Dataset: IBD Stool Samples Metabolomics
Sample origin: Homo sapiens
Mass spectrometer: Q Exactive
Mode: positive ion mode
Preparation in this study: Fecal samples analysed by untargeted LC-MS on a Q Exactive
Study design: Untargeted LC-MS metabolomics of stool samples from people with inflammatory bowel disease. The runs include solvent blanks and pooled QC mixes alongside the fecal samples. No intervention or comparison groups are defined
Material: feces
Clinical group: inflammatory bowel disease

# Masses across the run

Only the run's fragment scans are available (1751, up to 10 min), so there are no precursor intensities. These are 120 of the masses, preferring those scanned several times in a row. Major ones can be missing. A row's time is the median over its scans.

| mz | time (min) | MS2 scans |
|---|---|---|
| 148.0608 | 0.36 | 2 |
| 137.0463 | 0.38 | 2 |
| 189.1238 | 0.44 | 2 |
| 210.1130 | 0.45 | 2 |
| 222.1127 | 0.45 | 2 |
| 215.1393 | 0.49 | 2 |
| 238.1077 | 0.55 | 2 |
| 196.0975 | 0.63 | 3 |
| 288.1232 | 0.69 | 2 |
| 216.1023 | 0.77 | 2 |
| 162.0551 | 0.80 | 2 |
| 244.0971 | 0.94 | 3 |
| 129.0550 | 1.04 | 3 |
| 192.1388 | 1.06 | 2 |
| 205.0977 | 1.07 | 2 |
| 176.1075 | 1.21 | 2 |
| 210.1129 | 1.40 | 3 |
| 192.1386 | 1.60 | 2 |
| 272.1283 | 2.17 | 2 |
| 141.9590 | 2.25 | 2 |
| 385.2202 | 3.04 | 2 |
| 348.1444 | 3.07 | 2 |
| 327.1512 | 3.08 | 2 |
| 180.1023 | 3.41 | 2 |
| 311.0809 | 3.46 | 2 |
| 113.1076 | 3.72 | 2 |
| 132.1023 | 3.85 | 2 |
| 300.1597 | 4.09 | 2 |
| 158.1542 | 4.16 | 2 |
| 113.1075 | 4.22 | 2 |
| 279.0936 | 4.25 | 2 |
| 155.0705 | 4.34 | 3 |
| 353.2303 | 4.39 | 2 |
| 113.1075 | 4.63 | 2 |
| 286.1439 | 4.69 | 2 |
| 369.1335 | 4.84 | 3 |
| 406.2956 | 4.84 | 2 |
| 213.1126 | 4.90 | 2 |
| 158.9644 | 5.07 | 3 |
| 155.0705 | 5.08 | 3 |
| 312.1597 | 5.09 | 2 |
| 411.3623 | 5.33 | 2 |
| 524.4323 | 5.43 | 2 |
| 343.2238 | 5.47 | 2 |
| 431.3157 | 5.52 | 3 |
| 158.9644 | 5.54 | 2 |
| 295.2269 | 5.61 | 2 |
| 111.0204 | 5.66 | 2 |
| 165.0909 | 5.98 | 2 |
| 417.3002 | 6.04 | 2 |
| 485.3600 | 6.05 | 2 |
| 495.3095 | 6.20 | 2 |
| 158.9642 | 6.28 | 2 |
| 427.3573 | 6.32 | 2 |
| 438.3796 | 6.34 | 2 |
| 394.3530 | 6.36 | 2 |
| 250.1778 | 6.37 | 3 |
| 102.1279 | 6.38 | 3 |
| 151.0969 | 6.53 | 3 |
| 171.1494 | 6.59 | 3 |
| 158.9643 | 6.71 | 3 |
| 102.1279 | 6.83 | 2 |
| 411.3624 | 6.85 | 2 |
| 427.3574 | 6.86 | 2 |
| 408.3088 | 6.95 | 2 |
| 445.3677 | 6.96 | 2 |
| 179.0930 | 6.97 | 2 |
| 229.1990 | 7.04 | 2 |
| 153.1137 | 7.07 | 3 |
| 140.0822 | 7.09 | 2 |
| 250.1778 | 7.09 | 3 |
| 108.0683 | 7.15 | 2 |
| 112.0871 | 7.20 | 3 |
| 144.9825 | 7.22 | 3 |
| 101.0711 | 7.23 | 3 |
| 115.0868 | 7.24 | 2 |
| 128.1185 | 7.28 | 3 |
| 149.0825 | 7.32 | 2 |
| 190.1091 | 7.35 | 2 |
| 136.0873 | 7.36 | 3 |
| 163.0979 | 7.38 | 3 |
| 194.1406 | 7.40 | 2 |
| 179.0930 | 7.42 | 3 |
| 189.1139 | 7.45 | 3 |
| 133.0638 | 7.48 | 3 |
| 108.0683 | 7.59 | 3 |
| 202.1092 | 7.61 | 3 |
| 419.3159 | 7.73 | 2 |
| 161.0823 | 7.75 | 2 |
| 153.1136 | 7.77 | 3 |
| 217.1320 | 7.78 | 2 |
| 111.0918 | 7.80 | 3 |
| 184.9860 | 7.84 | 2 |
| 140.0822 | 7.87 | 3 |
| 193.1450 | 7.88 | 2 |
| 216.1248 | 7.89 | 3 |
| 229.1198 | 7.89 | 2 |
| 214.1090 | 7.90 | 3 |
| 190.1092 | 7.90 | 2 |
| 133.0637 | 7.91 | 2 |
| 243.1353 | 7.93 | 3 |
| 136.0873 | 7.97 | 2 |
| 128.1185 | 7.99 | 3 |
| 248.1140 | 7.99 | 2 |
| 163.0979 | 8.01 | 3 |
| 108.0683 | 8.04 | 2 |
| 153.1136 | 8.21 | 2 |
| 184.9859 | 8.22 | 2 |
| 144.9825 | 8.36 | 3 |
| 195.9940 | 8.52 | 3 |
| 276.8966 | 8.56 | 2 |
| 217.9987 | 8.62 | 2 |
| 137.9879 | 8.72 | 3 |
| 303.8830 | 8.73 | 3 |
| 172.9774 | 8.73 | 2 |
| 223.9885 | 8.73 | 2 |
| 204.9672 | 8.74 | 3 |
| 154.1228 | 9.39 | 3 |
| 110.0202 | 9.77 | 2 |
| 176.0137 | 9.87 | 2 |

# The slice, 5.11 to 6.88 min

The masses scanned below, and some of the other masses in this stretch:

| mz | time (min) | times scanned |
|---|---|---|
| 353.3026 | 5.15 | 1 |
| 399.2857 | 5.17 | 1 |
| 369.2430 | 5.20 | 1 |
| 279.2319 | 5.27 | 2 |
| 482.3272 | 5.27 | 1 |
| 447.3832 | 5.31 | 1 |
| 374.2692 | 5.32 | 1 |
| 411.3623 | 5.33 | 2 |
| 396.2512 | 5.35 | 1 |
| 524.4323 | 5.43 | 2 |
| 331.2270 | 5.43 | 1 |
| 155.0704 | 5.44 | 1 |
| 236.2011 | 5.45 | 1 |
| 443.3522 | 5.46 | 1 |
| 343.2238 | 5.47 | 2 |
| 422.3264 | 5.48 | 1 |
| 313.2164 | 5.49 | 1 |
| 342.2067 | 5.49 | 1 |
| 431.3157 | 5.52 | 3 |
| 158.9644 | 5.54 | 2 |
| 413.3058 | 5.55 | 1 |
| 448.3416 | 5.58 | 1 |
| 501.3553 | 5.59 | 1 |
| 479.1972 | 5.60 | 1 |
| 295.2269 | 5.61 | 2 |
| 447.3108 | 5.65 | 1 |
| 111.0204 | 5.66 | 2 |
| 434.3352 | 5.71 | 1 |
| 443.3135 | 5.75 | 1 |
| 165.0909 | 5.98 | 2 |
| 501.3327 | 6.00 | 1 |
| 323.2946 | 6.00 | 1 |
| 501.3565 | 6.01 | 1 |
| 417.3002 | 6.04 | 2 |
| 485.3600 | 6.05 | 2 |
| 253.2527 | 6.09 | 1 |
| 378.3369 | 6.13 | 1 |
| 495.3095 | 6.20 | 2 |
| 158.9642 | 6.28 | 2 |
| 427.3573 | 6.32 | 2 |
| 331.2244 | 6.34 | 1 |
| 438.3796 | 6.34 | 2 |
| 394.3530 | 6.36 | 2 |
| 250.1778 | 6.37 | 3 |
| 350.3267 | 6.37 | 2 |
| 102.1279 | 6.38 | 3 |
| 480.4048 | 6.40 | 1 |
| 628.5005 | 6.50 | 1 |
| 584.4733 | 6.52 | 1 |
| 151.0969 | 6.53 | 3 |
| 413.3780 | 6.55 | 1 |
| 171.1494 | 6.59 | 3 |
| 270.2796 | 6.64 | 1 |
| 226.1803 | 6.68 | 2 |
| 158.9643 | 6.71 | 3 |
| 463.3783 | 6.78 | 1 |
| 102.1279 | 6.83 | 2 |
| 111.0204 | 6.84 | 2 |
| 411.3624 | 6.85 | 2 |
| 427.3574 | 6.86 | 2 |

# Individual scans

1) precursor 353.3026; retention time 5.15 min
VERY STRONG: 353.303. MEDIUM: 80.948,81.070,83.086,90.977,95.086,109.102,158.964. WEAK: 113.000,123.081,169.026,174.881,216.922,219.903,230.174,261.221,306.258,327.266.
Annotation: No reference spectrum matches. No formula scored well. Low-mass fragments fit 123.081 C8H11O+, 109.102 C8H13+, 95.086 C7H11+, 83.086 C6H11+, 81.070 C6H9+.

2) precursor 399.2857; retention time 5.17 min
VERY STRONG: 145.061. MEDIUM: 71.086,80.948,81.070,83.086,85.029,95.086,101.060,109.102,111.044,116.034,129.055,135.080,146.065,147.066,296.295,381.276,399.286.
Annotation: Composition C21H39N2O5+; not identified further. This ion alone may not settle the call.
Fragment ions: 399.286 precursor | 381.276 C21H37N2O4+ (H2O lost) | 296.295 C19H38NO+ | 145.061 C5H9N2O3+ | 135.080 C9H11O+ | 129.055 C6H9O3+ | 116.034 C4H6NO3+ | 111.044 C6H7O2+ | 109.102 C8H13+ | 101.060 C5H9O2+ | 95.086 C7H11+ | 85.029 C4H5O2+ | 83.086 C6H11+ | 81.070 C6H9+ | 71.086 C5H11+

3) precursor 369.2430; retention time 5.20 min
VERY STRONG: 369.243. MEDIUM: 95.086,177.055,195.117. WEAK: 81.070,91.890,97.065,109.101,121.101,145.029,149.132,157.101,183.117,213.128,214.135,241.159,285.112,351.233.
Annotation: Precursor ion composition C24H33O3+; no structure assigned.
Fragment ions: 369.243 precursor | 351.233 C24H31O2+ (H2O lost) | 241.159 C17H21O+ | 214.135 C15H18O+• | 213.128 C15H17O+ | 195.117 C15H15+ | 183.117 C14H15+ | 177.055 C10H9O3+ | 157.101 C12H13+ | 149.132 C11H17+ | 145.029 C9H5O2+ | 121.101 C9H13+ | 109.101 C8H13+ | 97.065 C6H9O+ | 95.086 C7H11+ | 81.070 C6H9+

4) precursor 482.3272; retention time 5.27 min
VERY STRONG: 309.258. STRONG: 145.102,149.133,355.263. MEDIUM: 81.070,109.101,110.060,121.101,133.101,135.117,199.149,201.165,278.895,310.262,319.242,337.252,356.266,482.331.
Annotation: Likely formula C30H43NO4 ([M+H]+, ion C30H44NO4+).
Ranked candidates for C30H43NO4 [M+H]+: CC(CCC(=O)Nc1ccccc1O)C1CCC2C3CCC4CC(O)CCC4(C)C3CC(=O)C12C (in silico) 0.07 | CC(CCC(=O)Nc1ccc(O)cc1)C1CCC2C3CCC4CC(O)CCC4(C)C3CC(=O)C12C (in silico) 0.06 | not listed 0.87
Fragment ions: 482.331 precursor | 355.263 C24H35O2+ | 337.252 C24H33O+ | 319.242 C24H31+ | 309.258 C23H33+ | 201.165 C15H21+ | 199.149 C15H19+ | 149.133 C11H17+ | 145.102 C11H13+ | 135.117 C10H15+ | 133.101 C10H13+ | 121.101 C9H13+ | 110.060 C6H8NO+ | 109.101 C8H13+ | 81.070 C6H9+

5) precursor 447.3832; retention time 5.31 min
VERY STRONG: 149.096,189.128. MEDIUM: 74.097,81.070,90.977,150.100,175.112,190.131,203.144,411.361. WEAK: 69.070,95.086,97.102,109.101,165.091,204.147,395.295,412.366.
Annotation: Likely formula C29H50O3 ([M+H]+, ion C29H51O3+).
Ranked candidates for C29H50O3 [M+H]+: 13-hydroxy-alpha-tocopherol, Cc1c(C)c2c(c(C)c1O)CCC(C)(CCCC(C)CCCC(C)CCCC(C)CO)O2 0.07 | Cc1c(C)c2c(c(C)c1O)CCC(C)(CCCC(C)CCCC(C)CCCC(C)(C)O)O2 0.05 | Tocopherylquinone, CC1=C(C)C(=O)C(CCC(C)(O)CCCC(C)CCCC(C)CCCC(C)C)=C(C)C1=O 0.03 | not listed 0.85
Fragment ions: 203.144 C14H19O+ | 189.128 C13H17O+ | 175.112 C12H15O+ | 165.091 C10H13O2+ | 149.096 C10H13O+ | 109.101 C8H13+ | 81.070 C6H9+

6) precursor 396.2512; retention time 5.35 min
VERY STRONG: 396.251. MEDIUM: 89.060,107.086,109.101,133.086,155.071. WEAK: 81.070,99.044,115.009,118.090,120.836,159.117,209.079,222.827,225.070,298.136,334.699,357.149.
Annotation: Likely formula C23H35NO3 ([M+Na]+, ion C23H35NNaO3+). This ion alone may not settle the call.
Fragment ions: 396.251 precursor | 159.117 C12H15+ | 155.071 C8H11O3+ | 109.101 C8H13+ | 107.086 C8H11+ | 99.044 C5H7O2+ | 81.070 C6H9+

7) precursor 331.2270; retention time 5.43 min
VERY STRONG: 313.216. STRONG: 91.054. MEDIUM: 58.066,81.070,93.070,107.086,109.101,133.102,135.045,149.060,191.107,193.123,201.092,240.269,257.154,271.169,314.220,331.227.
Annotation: Composition C21H31O3+; not identified further.
Fragment ions: 331.227 precursor | 313.216 C21H29O2+ (H2O lost) | 271.169 C18H23O2+ (C3H8O lost) | 257.154 C17H21O2+ (C4H10O lost) | 201.092 C13H13O2+ | 193.123 C12H17O2+ | 191.107 C12H15O2+ | 149.060 C9H9O2+ | 135.045 C8H7O2+ | 133.102 C10H13+ | 109.101 C8H13+ | 107.086 C8H11+ | 93.070 C7H9+ | 91.054 C7H7+ | 81.070 C6H9+

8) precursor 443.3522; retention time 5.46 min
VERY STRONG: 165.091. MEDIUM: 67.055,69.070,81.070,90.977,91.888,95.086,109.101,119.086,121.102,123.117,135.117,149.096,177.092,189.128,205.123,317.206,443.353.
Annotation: Composition C29H47O3+; not identified further.
Ranked candidates: CC(C)=CCCC(C)=CCCC(C)=CCCC(C)(O)CCc1c(C)c(O)c(C)c(C)c1O as [M+H]+ 0.10 | 13'-carboxy-alpha-tocopherol, Cc1c(C)c2c(c(C)c1O)CCC(C)(CCCC(C)CCCC(C)CCCC(C)C(=O)O)O2 as [M+H-H2O]+ 0.04 | CC(C)=CCCC(C)=CCCC(C)=CCCC(C)(O)CCc1c(C)c(C)c(C)c(O)c1O as [M+H]+ 0.04 | CC(C)=CCCC(C)=CCCC(C)=CCCC(C)(O)CCc1c(C)c(C)c(O)c(O)c1C as [M+H]+ 0.04 | not listed 0.78
Fragment ions: 443.353 precursor | 205.123 C13H17O2+ | 189.128 C13H17O+ | 177.092 C11H13O2+ | 165.091 C10H13O2+ | 149.096 C10H13O+ | 135.117 C10H15+ | 123.117 C9H15+ | 121.102 C9H13+ | 119.086 C9H11+ | 109.101 C8H13+ | 95.086 C7H11+ | 81.070 C6H9+ | 69.070 C5H9+ | 67.055 C5H7+

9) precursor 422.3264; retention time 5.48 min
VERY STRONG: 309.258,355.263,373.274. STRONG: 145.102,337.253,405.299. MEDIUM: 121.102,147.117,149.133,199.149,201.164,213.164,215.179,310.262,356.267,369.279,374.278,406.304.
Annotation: Composition C25H44NO4+; not identified further.
Fragment ions: 373.274 C24H37O3+ | 369.279 C25H37O2+ (2 H2O + NH3 lost) | 355.263 C24H35O2+ | 337.253 C24H33O+ | 309.258 C23H33+ | 215.179 C16H23+ | 213.164 C16H21+ | 201.164 C15H21+ | 199.149 C15H19+ | 149.133 C11H17+ | 147.117 C11H15+ | 145.102 C11H13+ | 121.102 C9H13+

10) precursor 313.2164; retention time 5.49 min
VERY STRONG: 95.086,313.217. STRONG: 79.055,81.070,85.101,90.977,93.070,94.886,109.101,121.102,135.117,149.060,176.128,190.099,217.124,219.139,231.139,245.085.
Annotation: Composition C21H29O2+; not identified further.
Ranked candidates: CCCC=Cc1cc(O)c2c(c1)OC(C)(C)C1CCC(C)=CC21 as [M+H]+ 0.07 | 11-Hydroxy-THC, CCCCCc1cc(O)c2c(c1)OC(C)(C)C1CCC(CO)=CC21 as [M+H-H2O]+ 0.06 | 8-Hydroxy-delta-9-THC, CCCCCc1cc(O)c2c(c1)OC(C)(C)C1CC(O)C(C)=CC21 as [M+H-H2O]+ 0.04 | not listed 0.83
Fragment ions: 313.217 precursor | 231.139 C15H19O2+ (C6H10 lost) | 219.139 C14H19O2+ (C7H10 lost) | 217.124 C14H17O2+ (C7H12 lost) | 190.099 C12H14O2+• | 149.060 C9H9O2+ | 135.117 C10H15+ | 121.102 C9H13+ | 109.101 C8H13+ | 95.086 C7H11+ | 93.070 C7H9+ | 85.101 C6H13+ | 81.070 C6H9+ | 79.055 C6H7+

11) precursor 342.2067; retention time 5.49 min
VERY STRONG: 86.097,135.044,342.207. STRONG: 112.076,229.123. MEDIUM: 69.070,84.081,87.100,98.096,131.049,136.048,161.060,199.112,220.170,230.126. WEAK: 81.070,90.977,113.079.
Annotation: [M+H]+ of Pipernonaline (C21H27NO3); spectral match. N1(C(=O)C=CCCCCC=Cc2ccc3c(c2)OCO3)CCCCC1.
Fragment ions: 342.207 precursor | 229.123 C15H17O2+ (*C=CCCCCC=Cc1ccc2c(c1)OCO2) | 220.170 C14H22NO+ (*C=CCCCCC=CC(=O)N1CCCCC1) | 199.112 C14H15O+ | 161.060 C10H9O2+ (*CC=Cc1ccc2c(c1)OCO2) | 135.044 C8H7O2+ | 131.049 C9H7O+ | 112.076 C6H10NO+ (*C(=O)N1CCCCC1) | 98.096 C6H12N+ | 86.097 C5H12N+ (*N1CCCCC1) | 84.081 C5H10N+ tetrahydropyridinium (piperidine type) | 81.070 C6H9+ | 69.070 C5H9+

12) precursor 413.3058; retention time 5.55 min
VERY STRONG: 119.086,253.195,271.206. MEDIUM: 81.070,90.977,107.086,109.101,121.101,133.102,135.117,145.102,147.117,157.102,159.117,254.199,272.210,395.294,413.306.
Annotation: Composition C27H41O3+; not identified further. Class: Steroids and steroid derivatives.
Fragment ions: 413.306 precursor | 395.294 C27H39O2+ (H2O lost) | 271.206 C19H27O+ | 253.195 C19H25+ | 159.117 C12H15+ | 157.102 C12H13+ | 147.117 C11H15+ | 145.102 C11H13+ | 135.117 C10H15+ | 133.102 C10H13+ | 121.101 C9H13+ | 119.086 C9H11+ | 109.101 C8H13+ | 107.086 C8H11+ | 81.070 C6H9+

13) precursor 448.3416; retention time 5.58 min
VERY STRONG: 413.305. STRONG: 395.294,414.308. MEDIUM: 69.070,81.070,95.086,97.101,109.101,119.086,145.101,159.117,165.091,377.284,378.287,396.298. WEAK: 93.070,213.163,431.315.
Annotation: [M+NH4]+ of C27H42O4; a weak lead is CC(CCCC(C)C1CCC2C3C(O)CC4=CC(=O)CCC4(C)C3CCC12C)C(=O)O or something close to it. Class: Steroids and steroid derivatives.
Ranked candidates for C27H42O4 [M+NH4]+: CC(CCCC(C)C1CCC2C3C(O)CC4=CC(=O)CCC4(C)C3CCC12C)C(=O)O 0.26 | not listed 0.74
Fragment ions: 431.315 C27H43O4+ (NH3 lost) | 413.305 C27H41O3+ (H2O + NH3 lost) | 395.294 C27H39O2+ (2 H2O + NH3 lost) | 377.284 C27H37O+ | 213.163 C16H21+ | 165.091 C10H13O2+ | 159.117 C12H15+ | 145.101 C11H13+ | 119.086 C9H11+ | 109.101 C8H13+ | 97.101 C7H13+ | 95.086 C7H11+ | 93.070 C7H9+ | 81.070 C6H9+ | 69.070 C5H9+

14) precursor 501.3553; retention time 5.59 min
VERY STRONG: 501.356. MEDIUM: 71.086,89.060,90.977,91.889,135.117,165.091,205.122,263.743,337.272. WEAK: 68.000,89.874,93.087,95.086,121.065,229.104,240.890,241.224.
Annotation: Likely formula C29H50O5 ([M+Na]+, ion C29H50NaO5+). Class: Prenol lipids. This ion alone may not settle the call.
Fragment ions: 501.356 precursor | 337.272 C19H38NaO3+ | 205.122 C13H17O2+ | 165.091 C10H13O2+ | 135.117 C10H15+ | 121.065 C8H9O+ | 95.086 C7H11+ | 71.086 C5H11+

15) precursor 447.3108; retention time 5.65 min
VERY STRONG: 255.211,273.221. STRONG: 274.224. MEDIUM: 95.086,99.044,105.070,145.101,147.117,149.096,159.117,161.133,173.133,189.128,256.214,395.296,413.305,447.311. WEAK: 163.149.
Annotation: Likely formula C27H42O5 ([M+H]+, ion C27H43O5+).
Fragment ions: 447.311 precursor | 273.221 C19H29O+ | 255.211 C19H27+ | 189.128 C13H17O+ | 173.133 C13H17+ | 163.149 C12H19+ | 161.133 C12H17+ | 159.117 C12H15+ | 149.096 C10H13O+ | 147.117 C11H15+ | 145.101 C11H13+ | 105.070 C8H9+ | 99.044 C5H7O2+ | 95.086 C7H11+

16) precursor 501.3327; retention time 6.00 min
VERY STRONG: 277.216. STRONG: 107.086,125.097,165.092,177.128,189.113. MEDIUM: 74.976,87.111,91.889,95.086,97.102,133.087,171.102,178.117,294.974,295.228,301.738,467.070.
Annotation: Ion formula probably C29H45N2O5+.
Fragment ions: 295.228 C18H31O3+ | 277.216 C18H29O2+ | 189.113 C9H17O4+ | 177.128 C12H17O+ | 171.102 C9H15O3+ | 165.092 C10H13O2+ | 125.097 C8H13O+ | 107.086 C8H11+ | 97.102 C7H13+ | 95.086 C7H11+

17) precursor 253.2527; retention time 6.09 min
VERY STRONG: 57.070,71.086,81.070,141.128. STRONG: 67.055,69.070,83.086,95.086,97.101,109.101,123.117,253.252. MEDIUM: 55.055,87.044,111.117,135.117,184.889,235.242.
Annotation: Composition C17H33O+; not identified further.
Fragment ions: 253.252 precursor | 235.242 C17H31+ (H2O lost) | 141.128 C9H17O+ | 135.117 C10H15+ | 123.117 C9H15+ | 111.117 C8H15+ | 109.101 C8H13+ | 97.101 C7H13+ | 95.086 C7H11+ | 83.086 C6H11+ | 81.070 C6H9+ | 71.086 C5H11+ | 69.070 C5H9+ | 67.055 C5H7+ | 57.070 C4H9+ | 55.055 C4H7+

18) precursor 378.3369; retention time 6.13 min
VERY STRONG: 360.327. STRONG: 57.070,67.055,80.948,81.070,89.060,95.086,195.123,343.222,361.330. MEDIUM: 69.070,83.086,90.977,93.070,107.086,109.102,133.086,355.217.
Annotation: Composition C24H44NO2+; not identified further.
Fragment ions: 360.327 C24H42NO+ (H2O lost) | 109.102 C8H13+ | 107.086 C8H11+ | 95.086 C7H11+ | 93.070 C7H9+ | 83.086 C6H11+ | 81.070 C6H9+ | 69.070 C5H9+ | 67.055 C5H7+ | 57.070 C4H9+

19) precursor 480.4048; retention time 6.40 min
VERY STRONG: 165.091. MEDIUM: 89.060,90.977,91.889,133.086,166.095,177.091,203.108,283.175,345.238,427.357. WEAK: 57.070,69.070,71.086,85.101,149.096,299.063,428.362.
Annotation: Likely formula C29H50O4 ([M+NH4]+, ion C29H54NO4+).
Ranked candidates for C29H50O4 [M+NH4]+: Cc1c(C)c2c(c(C)c1O)CC(O)C(C)(CCCC(C)CCCC(C)CCCC(C)CO)O2 (in silico) 0.07 | Cc1c(C)c2c(c(C)c1O)CCC(C)(CCCC(C)CC(O)CC(C)CCCC(C)(C)O)O2 0.05 | Cc1c(C)c2c(c(C)c1O)CC(OO)C(C)(CCCC(C)CCCC(C)CCCC(C)C)O2 0.04 | Cc1c(C)c2c(c(C)c1O)CCC(C)(CCCC(C)CCCC(C)(O)CCCC(C)(C)O)O2 0.04 | not listed 0.80
Fragment ions: 427.357 C29H47O2+ (2 H2O + NH3 lost) | 203.108 C13H15O2+ | 177.091 C11H13O2+ | 165.091 C10H13O2+ | 149.096 C10H13O+ | 57.070 C4H9+

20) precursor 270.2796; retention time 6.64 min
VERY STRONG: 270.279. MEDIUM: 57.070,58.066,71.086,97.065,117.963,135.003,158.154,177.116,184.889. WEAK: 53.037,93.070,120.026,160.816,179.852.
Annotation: Likely formula C17H35NO ([M+H]+, ion C17H36NO+).
Ranked candidates for C17H35NO [M+H]+: N-octylnonanamide, CCCCCCCCNC(=O)CCCCCCCC 0.14 | N,N-bis(2-ethylhexyl)formamide, CCCCC(CC)CN(C=O)CC(CC)CCCC 0.12 | N,N-dioctylformamide, CCCCCCCCN(C=O)CCCCCCCC 0.04 | 7-methyl-N-octyloctanamide, CCCCCCCCNC(=O)CCCCCC(C)C 0.04 | not listed 0.66
Fragment ions: 270.279 precursor | 158.154 C9H20NO+ | 97.065 C6H9O+ | 93.070 C7H9+ | 71.086 C5H11+ | 58.066 C3H8N+ | 57.070 C4H9+

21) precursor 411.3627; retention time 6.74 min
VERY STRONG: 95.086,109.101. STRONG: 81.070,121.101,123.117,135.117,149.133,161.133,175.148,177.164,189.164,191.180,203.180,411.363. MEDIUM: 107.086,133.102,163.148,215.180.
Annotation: Composition C29H47O+; not identified further. Class: Prenol lipids.
Fragment ions: 411.363 precursor | 215.180 C16H23+ | 203.180 C15H23+ | 191.180 C14H23+ | 189.164 C14H21+ | 177.164 C13H21+ | 175.148 C13H19+ | 163.148 C12H19+ | 161.133 C12H17+ | 149.133 C11H17+ | 135.117 C10H15+ | 133.102 C10H13+ | 123.117 C9H15+ | 121.101 C9H13+ | 109.101 C8H13+ | 107.086 C8H11+ | 95.086 C7H11+ | 81.070 C6H9+

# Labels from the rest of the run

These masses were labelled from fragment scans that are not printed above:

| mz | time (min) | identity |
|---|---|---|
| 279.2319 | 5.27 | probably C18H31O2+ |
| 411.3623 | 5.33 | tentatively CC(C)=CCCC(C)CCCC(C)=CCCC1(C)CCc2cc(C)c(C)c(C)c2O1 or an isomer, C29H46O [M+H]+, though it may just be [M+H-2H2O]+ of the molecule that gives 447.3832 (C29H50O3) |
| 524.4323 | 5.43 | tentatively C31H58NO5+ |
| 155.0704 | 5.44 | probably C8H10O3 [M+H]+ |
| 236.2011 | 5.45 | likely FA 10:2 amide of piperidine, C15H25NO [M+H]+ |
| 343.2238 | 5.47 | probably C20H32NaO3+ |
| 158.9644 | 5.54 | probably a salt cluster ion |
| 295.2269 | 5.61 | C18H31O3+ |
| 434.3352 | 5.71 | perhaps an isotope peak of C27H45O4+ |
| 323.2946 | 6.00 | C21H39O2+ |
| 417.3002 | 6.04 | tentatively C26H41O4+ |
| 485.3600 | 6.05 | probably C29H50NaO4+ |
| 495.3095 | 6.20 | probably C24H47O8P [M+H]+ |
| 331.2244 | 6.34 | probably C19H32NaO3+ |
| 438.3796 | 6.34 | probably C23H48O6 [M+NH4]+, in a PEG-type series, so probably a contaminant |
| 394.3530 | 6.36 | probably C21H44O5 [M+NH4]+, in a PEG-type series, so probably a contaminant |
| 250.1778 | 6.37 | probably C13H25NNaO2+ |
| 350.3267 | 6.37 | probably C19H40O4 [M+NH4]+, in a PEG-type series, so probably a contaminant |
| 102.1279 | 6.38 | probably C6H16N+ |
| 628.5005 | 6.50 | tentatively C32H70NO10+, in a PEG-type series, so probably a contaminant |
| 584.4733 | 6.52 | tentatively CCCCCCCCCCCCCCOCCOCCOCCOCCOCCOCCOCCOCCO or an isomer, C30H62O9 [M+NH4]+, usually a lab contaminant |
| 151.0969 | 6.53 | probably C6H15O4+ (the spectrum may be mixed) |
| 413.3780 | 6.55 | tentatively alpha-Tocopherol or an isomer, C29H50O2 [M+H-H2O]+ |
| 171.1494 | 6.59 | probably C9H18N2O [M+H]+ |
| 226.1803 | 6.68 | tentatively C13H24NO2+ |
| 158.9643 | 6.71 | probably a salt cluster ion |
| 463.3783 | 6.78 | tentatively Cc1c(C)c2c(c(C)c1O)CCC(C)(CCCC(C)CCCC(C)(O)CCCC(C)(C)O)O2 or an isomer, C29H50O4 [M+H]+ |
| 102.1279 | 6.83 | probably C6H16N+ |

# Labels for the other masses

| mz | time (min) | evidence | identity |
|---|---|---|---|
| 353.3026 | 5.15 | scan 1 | unknown |
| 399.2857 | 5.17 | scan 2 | probably C21H39N2O5+ |
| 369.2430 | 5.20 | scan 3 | C24H33O3+ |
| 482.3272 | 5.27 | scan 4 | probably C30H43NO4 [M+H]+ |
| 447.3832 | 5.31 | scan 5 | probably C29H50O3 [M+H]+ |
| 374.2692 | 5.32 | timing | probably [M+H]+ of the molecule that gives 396.2512 (C23H35NO3) |
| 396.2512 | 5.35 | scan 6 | probably C23H35NO3 [M+Na]+ |
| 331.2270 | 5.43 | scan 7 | C21H31O3+ |
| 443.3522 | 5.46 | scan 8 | C29H47O3+ |
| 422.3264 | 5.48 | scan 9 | C25H44NO4+ |
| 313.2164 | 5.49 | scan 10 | C21H29O2+ |
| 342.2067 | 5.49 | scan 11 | putatively Pipernonaline, C21H27NO3 [M+H]+ |
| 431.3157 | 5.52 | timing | probably [M+H]+ of the molecule that gives 448.3416 (C27H42O4) |
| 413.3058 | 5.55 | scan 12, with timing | probably [M+H-H2O]+ of the molecule that gives 448.3416 (C27H42O4) |
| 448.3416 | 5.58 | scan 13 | tentatively CC(CCCC(C)C1CCC2C3C(O)CC4=CC(=O)CCC4(C)C3CCC12C)C(=O)O or an isomer, C27H42O4 [M+NH4]+ |
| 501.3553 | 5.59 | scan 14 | probably C29H50O5 [M+Na]+ |
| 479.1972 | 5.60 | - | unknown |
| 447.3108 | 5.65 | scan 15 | probably C27H42O5 [M+H]+ |
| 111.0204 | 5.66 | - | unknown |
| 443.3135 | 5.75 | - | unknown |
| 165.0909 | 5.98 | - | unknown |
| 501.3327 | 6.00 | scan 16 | tentatively C29H45N2O5+ |
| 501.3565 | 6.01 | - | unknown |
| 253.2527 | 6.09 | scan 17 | C17H33O+ |
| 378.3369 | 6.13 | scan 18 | C24H44NO2+ |
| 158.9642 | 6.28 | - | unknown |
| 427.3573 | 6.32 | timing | probably [M+H-2H2O]+ of the molecule that gives 480.4048 (C29H50O4) |
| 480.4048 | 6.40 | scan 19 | probably C29H50O4 [M+NH4]+ |
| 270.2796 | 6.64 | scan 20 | probably C17H35NO [M+H]+ |
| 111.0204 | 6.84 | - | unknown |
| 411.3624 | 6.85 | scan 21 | C29H47O+ |
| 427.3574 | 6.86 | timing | probably [M+H-2H2O]+ of the molecule that gives 463.3783 (C29H50O4) |

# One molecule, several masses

- At 5.35 min, 2 masses probably come from one molecule, C23H35NO3: 396.2512 [M+Na]+ and 374.2692 [M+H]+.
- At 5.58 min, 3 masses probably come from one molecule, tentatively CC(CCCC(C)C1CCC2C3C(O)CC4=CC(=O)CCC4(C)C3CCC12C)C(=O)O or an isomer (C27H42O4): 448.3416 [M+NH4]+, 431.3157 [M+H]+ and 413.3058 [M+H-H2O]+.
- At 6.40 min, 2 masses probably come from one molecule, C29H50O4: 480.4048 [M+NH4]+ and 427.3573 [M+H-2H2O]+.
- At 6.78 min, 2 masses probably come from one molecule, tentatively Cc1c(C)c2c(c(C)c1O)CCC(C)(CCCC(C)CCCC(C)(O)CCCC(C)(C)O)O2 or an isomer (C29H50O4): 463.3783 [M+H]+ and 427.3574 [M+H-2H2O]+.